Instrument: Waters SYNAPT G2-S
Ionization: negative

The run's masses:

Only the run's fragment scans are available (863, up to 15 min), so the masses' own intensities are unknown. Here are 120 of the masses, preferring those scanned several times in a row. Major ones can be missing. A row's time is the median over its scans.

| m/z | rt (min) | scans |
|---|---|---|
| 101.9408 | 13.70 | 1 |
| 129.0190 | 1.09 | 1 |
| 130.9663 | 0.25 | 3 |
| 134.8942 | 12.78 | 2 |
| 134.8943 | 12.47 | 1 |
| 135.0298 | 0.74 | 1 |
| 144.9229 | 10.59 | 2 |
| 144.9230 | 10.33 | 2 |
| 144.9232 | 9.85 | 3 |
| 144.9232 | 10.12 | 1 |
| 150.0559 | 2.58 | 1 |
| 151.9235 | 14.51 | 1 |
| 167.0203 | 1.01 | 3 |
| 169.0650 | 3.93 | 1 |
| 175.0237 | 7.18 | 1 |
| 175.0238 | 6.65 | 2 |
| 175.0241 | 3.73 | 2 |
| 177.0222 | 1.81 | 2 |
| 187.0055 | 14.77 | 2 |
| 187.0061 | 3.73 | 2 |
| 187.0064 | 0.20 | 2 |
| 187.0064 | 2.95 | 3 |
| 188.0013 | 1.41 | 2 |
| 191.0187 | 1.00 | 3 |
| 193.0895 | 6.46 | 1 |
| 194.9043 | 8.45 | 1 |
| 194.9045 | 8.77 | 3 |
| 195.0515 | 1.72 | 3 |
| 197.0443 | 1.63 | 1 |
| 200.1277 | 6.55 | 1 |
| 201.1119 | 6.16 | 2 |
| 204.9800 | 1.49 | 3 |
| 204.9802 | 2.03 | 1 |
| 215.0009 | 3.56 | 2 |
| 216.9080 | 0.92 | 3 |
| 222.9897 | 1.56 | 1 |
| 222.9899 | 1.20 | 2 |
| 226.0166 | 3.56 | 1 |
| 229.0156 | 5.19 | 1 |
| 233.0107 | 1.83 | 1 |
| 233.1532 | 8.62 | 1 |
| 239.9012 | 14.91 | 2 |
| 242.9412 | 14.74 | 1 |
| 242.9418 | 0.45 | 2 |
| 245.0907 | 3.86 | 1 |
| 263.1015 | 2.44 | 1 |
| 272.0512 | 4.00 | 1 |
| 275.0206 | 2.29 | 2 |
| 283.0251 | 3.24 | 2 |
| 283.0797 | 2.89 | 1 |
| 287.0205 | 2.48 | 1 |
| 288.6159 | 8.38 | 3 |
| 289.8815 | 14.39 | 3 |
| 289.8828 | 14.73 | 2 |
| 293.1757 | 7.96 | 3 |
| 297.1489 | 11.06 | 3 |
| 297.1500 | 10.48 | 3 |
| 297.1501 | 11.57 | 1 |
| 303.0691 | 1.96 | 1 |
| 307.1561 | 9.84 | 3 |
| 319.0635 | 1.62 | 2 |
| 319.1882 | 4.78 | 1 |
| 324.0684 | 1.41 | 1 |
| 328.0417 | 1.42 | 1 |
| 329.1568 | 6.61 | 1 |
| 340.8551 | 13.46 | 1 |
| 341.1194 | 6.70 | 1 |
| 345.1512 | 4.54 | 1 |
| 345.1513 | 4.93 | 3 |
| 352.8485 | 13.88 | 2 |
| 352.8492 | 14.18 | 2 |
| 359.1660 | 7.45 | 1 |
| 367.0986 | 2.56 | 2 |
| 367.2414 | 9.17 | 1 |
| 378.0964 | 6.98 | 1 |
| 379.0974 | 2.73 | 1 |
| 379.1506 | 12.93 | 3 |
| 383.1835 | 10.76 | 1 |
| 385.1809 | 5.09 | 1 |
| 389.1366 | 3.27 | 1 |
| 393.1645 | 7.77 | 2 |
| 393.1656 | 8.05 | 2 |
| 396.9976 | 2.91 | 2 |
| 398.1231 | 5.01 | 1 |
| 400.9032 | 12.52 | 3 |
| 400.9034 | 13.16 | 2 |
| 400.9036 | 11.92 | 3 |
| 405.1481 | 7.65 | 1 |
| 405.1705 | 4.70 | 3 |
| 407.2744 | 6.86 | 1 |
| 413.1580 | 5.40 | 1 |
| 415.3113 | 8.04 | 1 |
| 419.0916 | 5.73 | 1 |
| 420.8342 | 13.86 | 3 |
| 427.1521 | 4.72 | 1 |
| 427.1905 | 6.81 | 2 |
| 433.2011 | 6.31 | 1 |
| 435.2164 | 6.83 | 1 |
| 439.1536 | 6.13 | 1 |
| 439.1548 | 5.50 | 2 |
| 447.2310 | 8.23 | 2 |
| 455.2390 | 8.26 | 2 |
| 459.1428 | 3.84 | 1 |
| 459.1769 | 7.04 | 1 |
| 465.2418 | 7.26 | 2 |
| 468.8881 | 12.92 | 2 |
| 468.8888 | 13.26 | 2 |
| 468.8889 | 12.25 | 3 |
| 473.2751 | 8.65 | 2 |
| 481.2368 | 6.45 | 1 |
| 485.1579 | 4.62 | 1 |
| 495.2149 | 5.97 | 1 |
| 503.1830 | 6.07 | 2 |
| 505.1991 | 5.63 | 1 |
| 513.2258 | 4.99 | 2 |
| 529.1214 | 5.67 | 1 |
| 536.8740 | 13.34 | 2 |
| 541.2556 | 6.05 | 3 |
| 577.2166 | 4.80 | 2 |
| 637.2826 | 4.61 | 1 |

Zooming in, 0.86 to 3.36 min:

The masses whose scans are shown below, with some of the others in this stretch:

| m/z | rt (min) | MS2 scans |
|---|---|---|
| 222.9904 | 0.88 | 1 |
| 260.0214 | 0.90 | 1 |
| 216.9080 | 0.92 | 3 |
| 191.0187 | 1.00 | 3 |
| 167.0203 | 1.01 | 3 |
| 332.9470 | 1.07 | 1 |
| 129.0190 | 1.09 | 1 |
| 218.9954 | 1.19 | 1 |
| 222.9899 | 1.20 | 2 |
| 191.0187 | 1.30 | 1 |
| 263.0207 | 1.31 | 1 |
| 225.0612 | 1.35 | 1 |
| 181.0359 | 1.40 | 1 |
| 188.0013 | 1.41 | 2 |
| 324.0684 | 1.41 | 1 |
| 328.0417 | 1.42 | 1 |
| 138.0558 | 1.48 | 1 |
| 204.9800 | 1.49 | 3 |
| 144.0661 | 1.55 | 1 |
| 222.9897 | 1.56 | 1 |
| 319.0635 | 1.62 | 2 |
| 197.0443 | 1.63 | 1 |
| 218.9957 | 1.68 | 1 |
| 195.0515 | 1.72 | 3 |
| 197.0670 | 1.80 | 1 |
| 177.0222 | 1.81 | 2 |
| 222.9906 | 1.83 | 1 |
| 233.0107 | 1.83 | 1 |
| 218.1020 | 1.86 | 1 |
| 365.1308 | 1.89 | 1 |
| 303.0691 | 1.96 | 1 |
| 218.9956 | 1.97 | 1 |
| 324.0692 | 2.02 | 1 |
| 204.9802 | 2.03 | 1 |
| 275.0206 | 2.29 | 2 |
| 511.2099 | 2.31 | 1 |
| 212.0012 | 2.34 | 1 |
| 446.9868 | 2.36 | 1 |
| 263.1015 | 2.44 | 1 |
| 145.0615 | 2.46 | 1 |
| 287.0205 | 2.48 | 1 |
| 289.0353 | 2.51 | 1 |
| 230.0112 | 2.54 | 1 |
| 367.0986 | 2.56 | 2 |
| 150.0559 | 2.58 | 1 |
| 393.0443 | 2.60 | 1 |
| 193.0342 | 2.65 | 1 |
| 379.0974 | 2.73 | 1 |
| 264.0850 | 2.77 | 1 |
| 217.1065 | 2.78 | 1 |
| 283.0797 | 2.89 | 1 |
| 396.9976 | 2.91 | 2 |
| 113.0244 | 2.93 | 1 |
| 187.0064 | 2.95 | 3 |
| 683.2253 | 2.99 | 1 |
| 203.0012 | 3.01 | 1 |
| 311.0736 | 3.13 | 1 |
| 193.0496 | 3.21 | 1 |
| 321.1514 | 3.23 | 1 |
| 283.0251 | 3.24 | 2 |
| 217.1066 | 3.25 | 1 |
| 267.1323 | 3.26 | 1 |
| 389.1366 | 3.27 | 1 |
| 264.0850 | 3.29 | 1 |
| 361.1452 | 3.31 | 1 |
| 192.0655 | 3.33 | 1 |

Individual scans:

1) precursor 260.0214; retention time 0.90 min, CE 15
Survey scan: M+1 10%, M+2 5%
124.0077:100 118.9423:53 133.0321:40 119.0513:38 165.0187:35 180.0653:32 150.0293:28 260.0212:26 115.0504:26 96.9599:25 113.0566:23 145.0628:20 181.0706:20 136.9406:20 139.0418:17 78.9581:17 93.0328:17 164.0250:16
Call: Tentative composition C9H10NO6S-. This scan alone may not settle the call.

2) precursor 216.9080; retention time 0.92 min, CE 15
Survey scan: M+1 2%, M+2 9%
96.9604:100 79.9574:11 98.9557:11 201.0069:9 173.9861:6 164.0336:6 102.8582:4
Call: Reads as inorganic or metal-containing ion.

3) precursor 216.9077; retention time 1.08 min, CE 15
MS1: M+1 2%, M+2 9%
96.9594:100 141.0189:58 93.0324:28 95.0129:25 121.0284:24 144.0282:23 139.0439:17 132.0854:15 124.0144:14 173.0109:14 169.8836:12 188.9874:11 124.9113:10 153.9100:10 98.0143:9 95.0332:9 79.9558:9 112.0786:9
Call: Reads as inorganic or metal-containing ion. This scan alone may not settle the call.

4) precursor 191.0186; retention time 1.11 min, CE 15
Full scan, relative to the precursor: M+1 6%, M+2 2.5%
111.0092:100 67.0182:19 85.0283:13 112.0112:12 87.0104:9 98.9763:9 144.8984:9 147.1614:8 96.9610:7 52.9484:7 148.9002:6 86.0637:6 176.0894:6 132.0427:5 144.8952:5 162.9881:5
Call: [M-H]- of C6H8O7; a weak lead is Citric acid, O=C(O)CC(O)(CC(=O)O)C(=O)O or something close to it.
Ranked candidates for C6H8O7 [M-H]-: Citric acid, O=C(O)CC(O)(CC(=O)O)C(=O)O, p=39%; 2-(dioxiran-3-ylmethyl)-2-hydroxybutanedioic acid, O=C(O)CC(O)(CC1OO1)C(=O)O, p=4%; not listed, p=57%

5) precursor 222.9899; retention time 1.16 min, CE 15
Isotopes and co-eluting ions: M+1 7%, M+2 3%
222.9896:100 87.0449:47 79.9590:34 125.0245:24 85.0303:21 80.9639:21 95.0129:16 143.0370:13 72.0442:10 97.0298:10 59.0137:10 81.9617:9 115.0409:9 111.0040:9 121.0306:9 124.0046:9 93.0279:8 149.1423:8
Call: Unassigned.

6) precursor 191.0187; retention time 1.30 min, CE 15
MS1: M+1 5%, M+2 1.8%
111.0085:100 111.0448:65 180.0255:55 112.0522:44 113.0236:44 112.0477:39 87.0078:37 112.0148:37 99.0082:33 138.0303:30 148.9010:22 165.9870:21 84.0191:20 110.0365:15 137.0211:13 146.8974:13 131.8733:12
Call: The ion is C6H7O7-. This scan alone may not settle the call.

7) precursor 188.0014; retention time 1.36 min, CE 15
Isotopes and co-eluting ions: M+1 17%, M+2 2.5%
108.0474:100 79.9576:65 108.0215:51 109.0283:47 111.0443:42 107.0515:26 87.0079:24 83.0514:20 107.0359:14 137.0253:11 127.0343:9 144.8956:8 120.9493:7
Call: The ion is C6H6NO4S-. This scan alone may not settle the call. Much of the strong signal is not assigned to this ion.

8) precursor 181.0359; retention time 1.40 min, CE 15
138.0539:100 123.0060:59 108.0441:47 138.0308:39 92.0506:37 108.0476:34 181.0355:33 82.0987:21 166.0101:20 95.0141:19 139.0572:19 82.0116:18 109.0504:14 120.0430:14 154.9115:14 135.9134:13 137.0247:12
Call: The ion is C6H5N4O3-. This scan alone may not settle the call. Much of the strong signal is not assigned to this ion.

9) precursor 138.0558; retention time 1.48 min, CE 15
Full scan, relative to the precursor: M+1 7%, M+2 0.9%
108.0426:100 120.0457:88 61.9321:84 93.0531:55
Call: C7H8NO2-; most likely C7H9NO2 as [M-H]-. No structure assigned.

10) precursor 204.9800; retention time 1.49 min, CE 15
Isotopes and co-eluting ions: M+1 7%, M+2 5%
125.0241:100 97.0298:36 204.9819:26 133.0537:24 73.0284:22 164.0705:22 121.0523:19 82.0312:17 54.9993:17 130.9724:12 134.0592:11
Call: C6H5O6S-; most likely C6H6O6S as [M-H]-. No structure assigned. This scan alone may not settle the call.
Ranked candidates for C6H6O6S [M-H]-: 3-Hydroxy-2-methyl-4-pyrone sulfate, Cc1occc(=O)c1OS(=O)(=O)O, p=9%; Pyrogallol-2-O-sulfate, O=S(=O)(O)Oc1c(O)cccc1O, p=5%; Pyrogallol-1-O-sulphate, O=S(=O)(O)Oc1cccc(O)c1O, p=4%; not listed, p=82%

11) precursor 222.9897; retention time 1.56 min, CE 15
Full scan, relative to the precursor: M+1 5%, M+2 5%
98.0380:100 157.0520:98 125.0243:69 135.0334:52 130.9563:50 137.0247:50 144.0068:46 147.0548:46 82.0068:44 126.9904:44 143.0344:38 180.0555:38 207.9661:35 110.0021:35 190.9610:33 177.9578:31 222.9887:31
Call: Tentative composition C6H7O7S-. This ion alone may not settle the call. Much of the strong signal is not assigned to this ion.

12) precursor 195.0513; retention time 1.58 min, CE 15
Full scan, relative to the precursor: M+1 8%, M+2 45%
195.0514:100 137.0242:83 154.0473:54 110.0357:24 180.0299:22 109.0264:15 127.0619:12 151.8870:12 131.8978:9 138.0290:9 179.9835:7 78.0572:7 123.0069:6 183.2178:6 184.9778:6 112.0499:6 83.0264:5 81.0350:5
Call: Assigned product ions: 110.0357 C4H4N3O-, 83.0264 C3H3N2O-, 81.0350 C5H5O-. C7H7N4O3-; most likely C7H8N4O3 as [M-H]-. No structure assigned.

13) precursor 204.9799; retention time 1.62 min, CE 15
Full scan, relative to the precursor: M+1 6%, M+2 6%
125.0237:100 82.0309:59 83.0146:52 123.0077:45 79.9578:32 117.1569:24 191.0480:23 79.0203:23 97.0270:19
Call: Assigned ions: 125.0237 C6H5O3-, 83.0146 C4H3O2-, 79.0203 C5H3O-. C6H5O6S-; most likely C6H6O6S as [M-H]-. No structure assigned.
Ranked candidates for C6H6O6S [M-H]-: 3-Hydroxy-2-methyl-4-pyrone sulfate, Cc1occc(=O)c1OS(=O)(=O)O, p=12%; Pyrogallol-2-O-sulfate, O=S(=O)(O)Oc1c(O)cccc1O, p=4%; Pyrogallol-1-O-sulphate, O=S(=O)(O)Oc1cccc(O)c1O, p=4%; not listed, p=80%

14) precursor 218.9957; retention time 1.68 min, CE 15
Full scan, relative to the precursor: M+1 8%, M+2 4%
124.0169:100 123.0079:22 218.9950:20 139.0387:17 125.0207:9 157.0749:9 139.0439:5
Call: C7H7O6S-; most likely C7H8O6S as [M-H]-. No structure assigned. Class: Organic sulfuric acids and derivatives. This scan alone may not settle the call.

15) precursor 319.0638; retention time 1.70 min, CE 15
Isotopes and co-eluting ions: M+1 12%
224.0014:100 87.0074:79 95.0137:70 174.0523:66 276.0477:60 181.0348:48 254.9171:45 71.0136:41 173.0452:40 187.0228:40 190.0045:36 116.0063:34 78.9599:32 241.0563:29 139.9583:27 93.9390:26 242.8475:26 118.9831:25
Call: Tentative composition C12H15O10-. This scan alone may not settle the call. Much of the strong signal is not assigned to this ion.

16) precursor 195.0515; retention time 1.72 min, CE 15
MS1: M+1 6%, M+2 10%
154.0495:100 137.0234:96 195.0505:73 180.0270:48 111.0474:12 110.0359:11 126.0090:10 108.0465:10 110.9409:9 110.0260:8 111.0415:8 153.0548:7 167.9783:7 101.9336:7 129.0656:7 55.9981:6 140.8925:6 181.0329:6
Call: Unassigned.

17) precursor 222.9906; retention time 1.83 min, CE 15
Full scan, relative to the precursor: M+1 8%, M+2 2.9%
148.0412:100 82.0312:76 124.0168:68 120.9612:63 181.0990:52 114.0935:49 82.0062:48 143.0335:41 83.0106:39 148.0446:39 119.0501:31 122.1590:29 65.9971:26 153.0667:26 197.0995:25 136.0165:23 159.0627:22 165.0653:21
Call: Precursor loses SO3 to 143.0335.

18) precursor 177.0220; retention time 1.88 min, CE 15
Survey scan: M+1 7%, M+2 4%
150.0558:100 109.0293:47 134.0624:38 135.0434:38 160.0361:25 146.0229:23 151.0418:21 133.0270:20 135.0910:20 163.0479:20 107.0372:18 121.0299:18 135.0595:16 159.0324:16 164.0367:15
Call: Tentative composition C6H7O6-. The selected precursor is its M+2 isotope peak.

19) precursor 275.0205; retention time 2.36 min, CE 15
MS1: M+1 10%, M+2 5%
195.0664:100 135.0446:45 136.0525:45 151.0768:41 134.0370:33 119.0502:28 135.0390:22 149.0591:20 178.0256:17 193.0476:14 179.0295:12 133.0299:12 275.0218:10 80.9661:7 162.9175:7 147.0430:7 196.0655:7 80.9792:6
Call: Assigned product ions: 195.0664 C10H11O4-, 151.0768 C9H11O2-, 135.0446 C8H7O2-. [M-H]- of C10H12O7S; a weak lead is Dihydro-ferulic acid sulfate, COc1cc(CCC(=O)O)ccc1OS(=O)(=O)O or something close to it. Class: Phenylpropanoic acids.
Ranked candidates for C10H12O7S [M-H]-: Dihydro-ferulic acid sulfate, COc1cc(CCC(=O)O)ccc1OS(=O)(=O)O, p=23%; COc1ccc(CCC(=O)O)cc1OS(=O)(=O)O, p=9%; not listed, p=68%

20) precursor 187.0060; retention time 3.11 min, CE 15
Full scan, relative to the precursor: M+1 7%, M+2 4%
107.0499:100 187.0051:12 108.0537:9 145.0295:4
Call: C7H7O4S-; most likely C7H8O4S as [M-H]-. No structure assigned. This scan alone may not settle the call.
Ranked candidates for C7H8O4S [M-H]-: p-Cresol sulfate, Cc1ccc(OS(=O)(=O)O)cc1, p=29%; o-cresol sulfate, Cc1ccccc1OS(=O)(=O)O, p=4%; (3-methylphenyl) hydrogen sulfate, Cc1cccc(OS(=O)(=O)O)c1, p=3%; not listed, p=64%

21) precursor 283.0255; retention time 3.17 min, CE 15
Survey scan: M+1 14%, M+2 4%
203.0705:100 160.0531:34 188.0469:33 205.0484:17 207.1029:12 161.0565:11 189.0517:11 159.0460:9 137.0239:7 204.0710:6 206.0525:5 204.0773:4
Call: Formula candidates: C12H11O6S-, score 0.20. Precursor loses SO3 to 203.0705.

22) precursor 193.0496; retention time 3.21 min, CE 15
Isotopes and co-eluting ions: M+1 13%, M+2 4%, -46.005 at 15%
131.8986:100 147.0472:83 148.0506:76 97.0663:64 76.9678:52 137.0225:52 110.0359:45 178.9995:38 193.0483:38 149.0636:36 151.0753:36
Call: The ion is C10H9O4-. This scan alone may not settle the call. Much of the strong signal is not assigned to this ion.

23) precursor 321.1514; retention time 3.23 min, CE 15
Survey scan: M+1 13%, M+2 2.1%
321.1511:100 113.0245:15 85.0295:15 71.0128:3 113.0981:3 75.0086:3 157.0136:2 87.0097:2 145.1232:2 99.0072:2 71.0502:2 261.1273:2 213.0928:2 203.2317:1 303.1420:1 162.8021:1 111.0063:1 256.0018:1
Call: Unknown.

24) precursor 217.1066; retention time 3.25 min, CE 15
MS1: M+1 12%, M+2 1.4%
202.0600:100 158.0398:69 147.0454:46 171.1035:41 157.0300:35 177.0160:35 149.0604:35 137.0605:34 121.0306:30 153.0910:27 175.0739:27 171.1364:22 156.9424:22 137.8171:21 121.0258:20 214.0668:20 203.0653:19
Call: The ion is C10H17O5-. This scan alone may not settle the call. Much of the strong signal is not assigned to this ion.

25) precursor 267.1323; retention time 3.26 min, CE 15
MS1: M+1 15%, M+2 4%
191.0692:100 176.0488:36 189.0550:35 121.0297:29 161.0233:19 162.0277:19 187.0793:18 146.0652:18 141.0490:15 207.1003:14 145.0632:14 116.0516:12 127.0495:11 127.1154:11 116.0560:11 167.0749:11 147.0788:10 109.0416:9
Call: Tentative composition C13H19N2O4-. This scan alone may not settle the call. Much of the strong signal is not assigned to this ion.

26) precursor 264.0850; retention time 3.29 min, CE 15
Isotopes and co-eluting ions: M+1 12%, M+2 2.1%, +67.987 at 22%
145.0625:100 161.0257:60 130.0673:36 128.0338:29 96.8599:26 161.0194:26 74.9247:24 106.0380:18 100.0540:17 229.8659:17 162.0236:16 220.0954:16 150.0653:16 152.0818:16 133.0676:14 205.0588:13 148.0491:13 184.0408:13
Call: Tentative composition C13H14NO5-. This scan alone may not settle the call. Much of the strong signal is not assigned to this ion.

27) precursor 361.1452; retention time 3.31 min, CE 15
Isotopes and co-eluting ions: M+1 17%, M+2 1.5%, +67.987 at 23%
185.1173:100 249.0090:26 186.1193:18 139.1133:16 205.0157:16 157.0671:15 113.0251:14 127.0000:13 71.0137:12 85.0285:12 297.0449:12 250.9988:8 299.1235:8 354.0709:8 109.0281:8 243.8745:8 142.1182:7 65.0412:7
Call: Unknown.

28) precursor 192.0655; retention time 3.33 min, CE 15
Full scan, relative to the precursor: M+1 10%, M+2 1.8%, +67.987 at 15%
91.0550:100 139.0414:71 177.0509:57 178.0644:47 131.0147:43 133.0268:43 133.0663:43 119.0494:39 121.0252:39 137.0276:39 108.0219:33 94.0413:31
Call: C10H10NO3-; most likely C10H11NO3 as [M-H]-. No structure assigned. This scan alone may not settle the call.
Ranked candidates for C10H11NO3 [M-H]-: 5-(2-hydroxy-5-methylphenyl)-1,3-oxazolidin-2-one, Cc1ccc(O)c(C2CNC(=O)O2)c1, p=10%; 5-(2-hydroxy-4-methylphenyl)-1,3-oxazolidin-2-one, Cc1ccc(C2CNC(=O)O2)c(O)c1, p=6%; 4-(2-hydroxyphenyl)-3-methyl-1,3-oxazolidin-2-one, CN1C(=O)OCC1c1ccccc1O, p=5%; 3-Methylhippuric acid, Cc1cccc(C(=O)NCC(=O)O)c1, p=3%; not listed, p=76%

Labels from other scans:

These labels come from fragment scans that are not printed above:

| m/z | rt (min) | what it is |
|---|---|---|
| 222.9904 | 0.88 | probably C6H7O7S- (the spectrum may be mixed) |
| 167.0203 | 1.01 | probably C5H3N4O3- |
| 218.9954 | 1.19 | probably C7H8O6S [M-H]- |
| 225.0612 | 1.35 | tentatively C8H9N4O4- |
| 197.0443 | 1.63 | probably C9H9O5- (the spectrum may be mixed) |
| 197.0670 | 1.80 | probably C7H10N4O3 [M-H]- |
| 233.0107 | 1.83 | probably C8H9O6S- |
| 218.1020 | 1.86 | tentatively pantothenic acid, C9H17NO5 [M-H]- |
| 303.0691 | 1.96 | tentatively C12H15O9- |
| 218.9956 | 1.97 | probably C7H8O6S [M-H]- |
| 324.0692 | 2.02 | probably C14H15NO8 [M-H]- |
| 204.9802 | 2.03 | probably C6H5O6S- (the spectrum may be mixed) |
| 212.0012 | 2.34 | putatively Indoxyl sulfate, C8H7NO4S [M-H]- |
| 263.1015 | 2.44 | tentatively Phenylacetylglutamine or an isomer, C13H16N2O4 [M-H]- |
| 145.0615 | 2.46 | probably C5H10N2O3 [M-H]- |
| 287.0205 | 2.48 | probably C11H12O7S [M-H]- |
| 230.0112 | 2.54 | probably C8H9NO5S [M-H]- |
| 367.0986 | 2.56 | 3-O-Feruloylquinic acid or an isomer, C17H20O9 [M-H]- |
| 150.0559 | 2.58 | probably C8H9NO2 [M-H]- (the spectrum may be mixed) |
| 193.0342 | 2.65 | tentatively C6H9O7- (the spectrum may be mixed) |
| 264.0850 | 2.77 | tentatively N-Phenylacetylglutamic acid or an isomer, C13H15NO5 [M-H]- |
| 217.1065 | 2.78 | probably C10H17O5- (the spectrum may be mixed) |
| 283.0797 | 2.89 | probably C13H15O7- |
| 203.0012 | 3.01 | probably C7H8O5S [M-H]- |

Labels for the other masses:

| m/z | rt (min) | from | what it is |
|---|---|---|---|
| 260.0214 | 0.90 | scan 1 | tentatively C9H10NO6S- |
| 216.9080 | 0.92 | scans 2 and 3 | probably an inorganic or metal-containing ion |
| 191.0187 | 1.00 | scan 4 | tentatively Citric acid or an isomer, C6H8O7 [M-H]- |
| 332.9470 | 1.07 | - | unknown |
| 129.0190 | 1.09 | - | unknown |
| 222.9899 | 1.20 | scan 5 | unknown |
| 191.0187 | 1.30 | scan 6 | probably C6H7O7- |
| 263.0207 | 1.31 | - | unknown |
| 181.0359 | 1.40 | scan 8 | probably C6H5N4O3- (the spectrum may be mixed) |
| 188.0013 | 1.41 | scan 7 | probably C6H6NO4S- (the spectrum may be mixed) |
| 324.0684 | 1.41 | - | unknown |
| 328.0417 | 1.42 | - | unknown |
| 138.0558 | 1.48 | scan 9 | probably C7H9NO2 [M-H]- |
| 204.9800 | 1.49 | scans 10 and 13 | probably C6H6O6S [M-H]- |
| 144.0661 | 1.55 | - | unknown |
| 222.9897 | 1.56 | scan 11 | tentatively C6H7O7S- (the spectrum may be mixed) |
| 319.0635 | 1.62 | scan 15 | tentatively C12H15O10- (the spectrum may be mixed) |
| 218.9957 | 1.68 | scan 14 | probably C7H8O6S [M-H]- |
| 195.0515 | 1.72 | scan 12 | probably C7H8N4O3 [M-H]- |
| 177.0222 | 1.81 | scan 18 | perhaps an isotope peak of C6H7O6- |
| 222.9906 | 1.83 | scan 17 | unknown |
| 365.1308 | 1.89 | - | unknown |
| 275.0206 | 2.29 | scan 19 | tentatively Dihydro-ferulic acid sulfate or an isomer, C10H12O7S [M-H]- |
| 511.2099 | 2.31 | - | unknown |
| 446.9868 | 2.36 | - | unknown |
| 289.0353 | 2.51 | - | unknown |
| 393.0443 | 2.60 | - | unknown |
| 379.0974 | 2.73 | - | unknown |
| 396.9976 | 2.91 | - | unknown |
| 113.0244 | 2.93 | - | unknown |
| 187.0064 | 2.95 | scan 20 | probably C7H8O4S [M-H]- |
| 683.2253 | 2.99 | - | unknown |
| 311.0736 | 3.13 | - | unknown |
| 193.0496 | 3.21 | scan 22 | probably C10H9O4- (the spectrum may be mixed) |
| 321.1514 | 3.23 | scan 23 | unknown |
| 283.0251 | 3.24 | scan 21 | unknown |
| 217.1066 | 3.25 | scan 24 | probably C10H17O5- (the spectrum may be mixed) |
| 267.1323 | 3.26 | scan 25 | tentatively C13H19N2O4- (the spectrum may be mixed) |
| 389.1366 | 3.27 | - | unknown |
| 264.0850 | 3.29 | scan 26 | tentatively C13H14NO5- (the spectrum may be mixed) |
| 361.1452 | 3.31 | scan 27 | unknown |
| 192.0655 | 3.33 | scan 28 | probably C10H11NO3 [M-H]- |